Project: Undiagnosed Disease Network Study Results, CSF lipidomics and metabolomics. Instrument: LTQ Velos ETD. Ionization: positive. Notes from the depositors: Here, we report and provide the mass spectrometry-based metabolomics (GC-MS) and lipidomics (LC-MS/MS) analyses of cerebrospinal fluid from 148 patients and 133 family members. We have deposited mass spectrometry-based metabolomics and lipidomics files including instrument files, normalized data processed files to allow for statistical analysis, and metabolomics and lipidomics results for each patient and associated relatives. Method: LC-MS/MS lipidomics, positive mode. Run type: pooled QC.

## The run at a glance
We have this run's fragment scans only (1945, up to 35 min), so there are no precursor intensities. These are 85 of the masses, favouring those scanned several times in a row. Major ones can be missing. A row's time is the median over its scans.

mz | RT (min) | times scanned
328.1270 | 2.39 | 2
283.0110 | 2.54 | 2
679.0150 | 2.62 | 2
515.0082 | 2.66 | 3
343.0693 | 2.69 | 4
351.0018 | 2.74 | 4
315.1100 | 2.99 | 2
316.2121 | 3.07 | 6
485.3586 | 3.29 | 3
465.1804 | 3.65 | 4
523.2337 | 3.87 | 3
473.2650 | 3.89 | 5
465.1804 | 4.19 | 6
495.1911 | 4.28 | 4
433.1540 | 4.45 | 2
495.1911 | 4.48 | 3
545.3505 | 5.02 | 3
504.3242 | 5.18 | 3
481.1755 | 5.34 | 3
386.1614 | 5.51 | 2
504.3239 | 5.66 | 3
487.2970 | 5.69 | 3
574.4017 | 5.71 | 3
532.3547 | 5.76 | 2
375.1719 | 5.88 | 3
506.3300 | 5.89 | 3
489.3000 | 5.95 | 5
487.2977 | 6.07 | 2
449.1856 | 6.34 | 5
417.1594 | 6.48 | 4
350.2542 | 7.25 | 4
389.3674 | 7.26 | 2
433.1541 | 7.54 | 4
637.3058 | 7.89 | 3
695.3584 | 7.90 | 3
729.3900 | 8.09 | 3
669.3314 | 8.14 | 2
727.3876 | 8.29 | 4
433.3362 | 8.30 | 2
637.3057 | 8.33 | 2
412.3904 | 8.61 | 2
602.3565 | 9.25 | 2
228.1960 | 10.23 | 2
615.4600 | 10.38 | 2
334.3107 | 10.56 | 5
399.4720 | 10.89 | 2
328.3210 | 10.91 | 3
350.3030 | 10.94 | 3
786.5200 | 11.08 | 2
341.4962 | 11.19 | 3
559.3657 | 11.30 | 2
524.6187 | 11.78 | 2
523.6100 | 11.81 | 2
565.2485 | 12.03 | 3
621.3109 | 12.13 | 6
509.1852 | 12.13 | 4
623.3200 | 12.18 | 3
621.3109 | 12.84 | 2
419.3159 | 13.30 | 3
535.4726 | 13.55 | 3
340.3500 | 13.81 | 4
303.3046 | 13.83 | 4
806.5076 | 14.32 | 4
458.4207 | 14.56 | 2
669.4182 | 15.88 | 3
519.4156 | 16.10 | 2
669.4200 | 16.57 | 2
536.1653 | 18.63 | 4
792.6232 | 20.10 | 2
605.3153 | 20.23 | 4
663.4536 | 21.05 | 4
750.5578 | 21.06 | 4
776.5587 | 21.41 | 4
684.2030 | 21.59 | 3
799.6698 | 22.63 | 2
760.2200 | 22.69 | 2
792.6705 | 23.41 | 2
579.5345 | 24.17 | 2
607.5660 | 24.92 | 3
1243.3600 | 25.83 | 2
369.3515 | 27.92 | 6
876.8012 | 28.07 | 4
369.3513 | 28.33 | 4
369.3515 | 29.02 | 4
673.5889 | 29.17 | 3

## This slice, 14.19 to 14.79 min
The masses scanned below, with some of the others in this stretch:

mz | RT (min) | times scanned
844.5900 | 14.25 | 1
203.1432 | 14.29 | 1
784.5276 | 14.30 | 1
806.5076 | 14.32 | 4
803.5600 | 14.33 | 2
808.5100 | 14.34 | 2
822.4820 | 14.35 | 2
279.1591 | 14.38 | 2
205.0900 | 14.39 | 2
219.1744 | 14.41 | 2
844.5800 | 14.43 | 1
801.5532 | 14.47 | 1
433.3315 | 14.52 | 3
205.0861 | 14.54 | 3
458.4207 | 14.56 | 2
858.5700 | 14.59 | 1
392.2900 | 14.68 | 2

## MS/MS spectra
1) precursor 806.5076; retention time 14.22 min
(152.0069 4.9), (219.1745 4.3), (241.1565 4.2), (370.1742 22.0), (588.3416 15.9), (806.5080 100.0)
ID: [M+Na]+ of C48H69N3O6; a weak lead is CC(C)Cc1cc(Cn2c(=O)n(Cc3cc(CC(C)C)c(O)c(C(C)(C)C)c3)c(=O)n(Cc3cc(CC(C)C)c(O)c(C(C)(C)C)c3)c2=O)cc(C(C)(C)C)c1O or something close to it. Confidence 0.51. Class: Benzene and substituted derivatives.
Peaks: m/z 806.5080 C48H69N3NaO6+ precursor; m/z 588.3416 C33H47N3NaO5+; m/z 370.1742 C18H25N3NaO4+; m/z 241.1565 C15H22NaO+; m/z 219.1745 C15H23O+; m/z 152.0069 C3H3N3NaO3+

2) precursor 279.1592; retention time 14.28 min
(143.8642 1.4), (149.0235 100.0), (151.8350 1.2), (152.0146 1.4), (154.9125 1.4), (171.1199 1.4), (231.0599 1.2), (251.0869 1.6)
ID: Likely formula C16H22O4 ([M+H]+, ion C16H23O4+). Confidence 0.88. Class: Benzene and substituted derivatives.
Peaks: m/z 149.0235 C8H5O3+
Ranked candidates for C16H22O4 [M+H]+: Dibutyl phthalate, CCCCOC(=O)c1ccccc1C(=O)OCCCC, p=0.35; Diisobutyl phthalate, CC(C)COC(=O)c1ccccc1C(=O)OCC(C)C, p=0.08; Octyl hydrogen phthalate, CCCCCCCCOC(=O)c1ccccc1C(=O)O, p=0.06; none of these, p=0.51

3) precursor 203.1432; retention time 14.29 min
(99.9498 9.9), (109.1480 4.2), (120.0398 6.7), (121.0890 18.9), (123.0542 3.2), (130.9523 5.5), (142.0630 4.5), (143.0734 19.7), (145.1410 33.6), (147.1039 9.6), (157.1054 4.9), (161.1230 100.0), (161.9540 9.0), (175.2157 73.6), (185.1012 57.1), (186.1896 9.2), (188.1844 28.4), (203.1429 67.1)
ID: Tentative composition C14H19O+. A better scan would help confirm this. Some main peaks are unassigned, so the spectrum may be mixed.

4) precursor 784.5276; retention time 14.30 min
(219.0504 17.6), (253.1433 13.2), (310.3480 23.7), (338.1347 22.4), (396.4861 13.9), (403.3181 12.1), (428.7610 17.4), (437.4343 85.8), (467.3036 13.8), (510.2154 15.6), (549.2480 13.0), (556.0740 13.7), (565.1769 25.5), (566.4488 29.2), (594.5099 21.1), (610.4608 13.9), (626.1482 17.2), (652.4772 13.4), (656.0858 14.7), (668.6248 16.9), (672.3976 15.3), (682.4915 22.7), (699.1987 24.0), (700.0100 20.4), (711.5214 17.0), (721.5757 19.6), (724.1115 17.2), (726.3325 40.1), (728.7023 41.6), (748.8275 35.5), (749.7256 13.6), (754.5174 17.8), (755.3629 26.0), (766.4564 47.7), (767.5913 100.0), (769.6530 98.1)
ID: Appears at about the same time as scan 1, and together they fit one molecule, C48H69N3O6, as [M+Na]+ there and [M+H]+ here. So this ion is probably C48H70N3O6+.

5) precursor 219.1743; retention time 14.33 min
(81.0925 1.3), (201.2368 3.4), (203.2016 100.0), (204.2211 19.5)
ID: Tentative composition C15H23O+. A better scan would help confirm this. Some main peaks are unassigned, so the spectrum may be mixed.

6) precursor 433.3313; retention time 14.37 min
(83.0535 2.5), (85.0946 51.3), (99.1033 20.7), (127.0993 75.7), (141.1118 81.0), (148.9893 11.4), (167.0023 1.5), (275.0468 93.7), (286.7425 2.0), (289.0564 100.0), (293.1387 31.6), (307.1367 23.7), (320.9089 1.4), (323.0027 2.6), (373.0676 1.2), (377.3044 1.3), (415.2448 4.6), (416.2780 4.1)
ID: Tentative composition C27H45O4+. A better scan would help confirm this. Some main peaks are unassigned, so the spectrum may be mixed.

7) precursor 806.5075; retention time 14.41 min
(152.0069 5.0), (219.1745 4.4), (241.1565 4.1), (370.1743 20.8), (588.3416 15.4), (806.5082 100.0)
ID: [M+Na]+ of C48H69N3O6; a weak lead is CC(C)Cc1cc(Cn2c(=O)n(Cc3cc(CC(C)C)c(O)c(C(C)(C)C)c3)c(=O)n(Cc3cc(CC(C)C)c(O)c(C(C)(C)C)c3)c2=O)cc(C(C)(C)C)c1O or something close to it. Confidence 0.51. Class: Benzene and substituted derivatives.
Peaks: m/z 806.5082 C48H69N3NaO6+ precursor; m/z 588.3416 C33H47N3NaO5+; m/z 370.1743 C18H25N3NaO4+; m/z 241.1565 C15H22NaO+; m/z 219.1745 C15H23O+; m/z 152.0069 C3H3N3NaO3+

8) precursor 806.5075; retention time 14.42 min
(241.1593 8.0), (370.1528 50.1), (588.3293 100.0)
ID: Likely formula C48H69N3O6 ([M+Na]+, ion C48H69N3NaO6+). Confidence 0.75. Class: Benzene and substituted derivatives. A better scan would help confirm this.
Peaks: m/z 588.3293 C34H47NNaO6+; m/z 370.1528 C21H21N3NaO2+; m/z 241.1593 C17H21O+

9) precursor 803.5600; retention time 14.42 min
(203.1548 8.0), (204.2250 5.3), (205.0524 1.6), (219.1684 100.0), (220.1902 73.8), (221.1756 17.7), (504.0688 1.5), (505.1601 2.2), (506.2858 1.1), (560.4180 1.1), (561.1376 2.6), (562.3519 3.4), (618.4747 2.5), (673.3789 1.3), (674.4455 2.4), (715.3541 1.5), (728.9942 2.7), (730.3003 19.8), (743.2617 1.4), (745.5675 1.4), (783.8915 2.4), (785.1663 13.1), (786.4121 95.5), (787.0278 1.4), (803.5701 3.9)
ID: Tentative composition C48H73N4O6+. The selected precursor is its M+2 isotope peak.

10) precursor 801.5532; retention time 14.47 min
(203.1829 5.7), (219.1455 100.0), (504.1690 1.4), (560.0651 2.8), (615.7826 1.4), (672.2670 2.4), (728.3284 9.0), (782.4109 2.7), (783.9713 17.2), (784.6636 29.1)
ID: [M+NH4]+ of C48H69N3O6; best candidate, uncertain: Irganox 3114, CC(C)(C)c1cc(Cn2c(=O)n(Cc3cc(C(C)(C)C)c(O)c(C(C)(C)C)c3)c(=O)n(Cc3cc(C(C)(C)C)c(O)c(C(C)(C)C)c3)c2=O)cc(C(C)(C)C)c1O. A better scan would help confirm this. Confidence 0.56.
Peaks: m/z 219.1455 C8H19N4O3+
Ranked candidates for C48H69N3O6 [M+NH4]+: Irganox 3114, CC(C)(C)c1cc(Cn2c(=O)n(Cc3cc(C(C)(C)C)c(O)c(C(C)(C)C)c3)c(=O)n(Cc3cc(C(C)(C)C)c(O)c(C(C)(C)C)c3)c2=O)cc(C(C)(C)C)c1O, p=0.56; none of these, p=0.44

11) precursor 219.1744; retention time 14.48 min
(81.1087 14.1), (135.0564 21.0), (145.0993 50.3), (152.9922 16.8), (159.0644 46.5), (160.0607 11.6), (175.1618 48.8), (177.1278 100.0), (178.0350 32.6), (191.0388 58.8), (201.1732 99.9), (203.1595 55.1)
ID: Tentative composition C15H23O+. Some main peaks are unassigned, so the spectrum may be mixed.

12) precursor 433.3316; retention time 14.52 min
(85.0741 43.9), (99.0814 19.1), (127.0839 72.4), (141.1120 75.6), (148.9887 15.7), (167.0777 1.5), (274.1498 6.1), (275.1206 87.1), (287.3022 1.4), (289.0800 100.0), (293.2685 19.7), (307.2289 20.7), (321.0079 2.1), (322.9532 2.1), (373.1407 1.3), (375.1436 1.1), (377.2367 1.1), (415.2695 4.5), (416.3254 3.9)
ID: Tentative composition C27H45O4+. A better scan would help confirm this. Some main peaks are unassigned, so the spectrum may be mixed.

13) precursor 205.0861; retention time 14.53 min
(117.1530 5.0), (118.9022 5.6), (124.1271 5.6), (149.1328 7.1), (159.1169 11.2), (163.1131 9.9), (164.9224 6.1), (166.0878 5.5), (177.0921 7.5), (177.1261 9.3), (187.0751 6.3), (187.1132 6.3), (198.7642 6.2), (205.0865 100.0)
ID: Tentative composition C12H13O3+. A better scan would help confirm this.

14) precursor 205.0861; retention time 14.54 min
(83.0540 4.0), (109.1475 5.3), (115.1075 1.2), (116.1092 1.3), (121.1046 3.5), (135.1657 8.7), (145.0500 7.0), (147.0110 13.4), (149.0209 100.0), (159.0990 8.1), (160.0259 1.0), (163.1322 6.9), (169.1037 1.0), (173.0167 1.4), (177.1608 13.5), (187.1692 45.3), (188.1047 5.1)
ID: Tentative composition C12H13O3+. A better scan would help confirm this. Some main peaks are unassigned, so the spectrum may be mixed.

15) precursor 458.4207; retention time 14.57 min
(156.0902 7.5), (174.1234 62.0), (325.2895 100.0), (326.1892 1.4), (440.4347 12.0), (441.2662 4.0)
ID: Composition C27H56NO4+; not identified further. A better scan would help confirm this.

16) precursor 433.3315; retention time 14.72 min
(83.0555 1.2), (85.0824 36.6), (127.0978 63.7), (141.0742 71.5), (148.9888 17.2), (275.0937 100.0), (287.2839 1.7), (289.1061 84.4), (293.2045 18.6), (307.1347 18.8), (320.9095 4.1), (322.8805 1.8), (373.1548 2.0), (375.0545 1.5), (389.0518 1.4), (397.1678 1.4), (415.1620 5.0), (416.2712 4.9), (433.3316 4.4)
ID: Composition C27H45O4+; not identified further. A better scan would help confirm this. Some main peaks are unassigned, so the spectrum may be mixed.

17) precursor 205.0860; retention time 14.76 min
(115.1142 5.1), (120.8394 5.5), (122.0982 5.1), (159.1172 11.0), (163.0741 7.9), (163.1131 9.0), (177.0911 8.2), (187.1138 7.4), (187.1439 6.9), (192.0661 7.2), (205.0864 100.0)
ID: Tentative composition C12H13O3+. A better scan would help confirm this.

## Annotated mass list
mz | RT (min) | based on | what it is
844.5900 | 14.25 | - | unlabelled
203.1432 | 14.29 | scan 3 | tentatively C14H19O+ (the spectrum may be mixed)
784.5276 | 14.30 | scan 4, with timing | probably [M+H]+ of the molecule that gives 806.5076 (C48H69N3O6), usually a lab contaminant
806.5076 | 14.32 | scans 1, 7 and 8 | tentatively CC(C)Cc1cc(Cn2c(=O)n(Cc3cc(CC(C)C)c(O)c(C(C)(C)C)c3)c(=O)n(Cc3cc(CC(C)C)c(O)c(C(C)(C)C)c3)c2=O)cc(C(C)(C)C)c1O or an isomer, C48H69N3O6 [M+Na]+, usually a lab contaminant
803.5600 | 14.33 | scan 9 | perhaps an isotope peak of C48H73N4O6+
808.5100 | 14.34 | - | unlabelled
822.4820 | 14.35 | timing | probably [M+K]+ of the molecule that gives 806.5076 (C48H69N3O6), usually a lab contaminant
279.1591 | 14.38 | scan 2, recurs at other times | probably C16H22O4 [M+H]+ (perhaps background, or a peak's tail)
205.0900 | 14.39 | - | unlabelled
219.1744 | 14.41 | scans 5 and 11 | tentatively C15H23O+ (the spectrum may be mixed)
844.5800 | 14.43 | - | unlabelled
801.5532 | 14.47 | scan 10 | tentatively Irganox 3114, C48H69N3O6 [M+NH4]+, usually a lab contaminant
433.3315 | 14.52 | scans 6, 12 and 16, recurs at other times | tentatively C27H45O4+ (the spectrum may be mixed) (perhaps background, or a peak's tail)
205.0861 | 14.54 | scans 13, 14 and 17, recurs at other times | tentatively C12H13O3+ (perhaps background, or a peak's tail)
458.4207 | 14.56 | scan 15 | probably C27H56NO4+
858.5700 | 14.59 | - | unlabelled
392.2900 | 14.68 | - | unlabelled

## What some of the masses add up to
- At 14.32 min, 3 masses probably come from one molecule, tentatively CC(C)Cc1cc(Cn2c(=O)n(Cc3cc(CC(C)C)c(O)c(C(C)(C)C)c3)c(=O)n(Cc3cc(CC(C)C)c(O)c(C(C)(C)C)c3)c2=O)cc(C(C)(C)C)c1O or an isomer (C48H69N3O6), usually a lab contaminant: 806.5076 [M+Na]+, 784.5276 [M+H]+ and 822.4820 [M+K]+.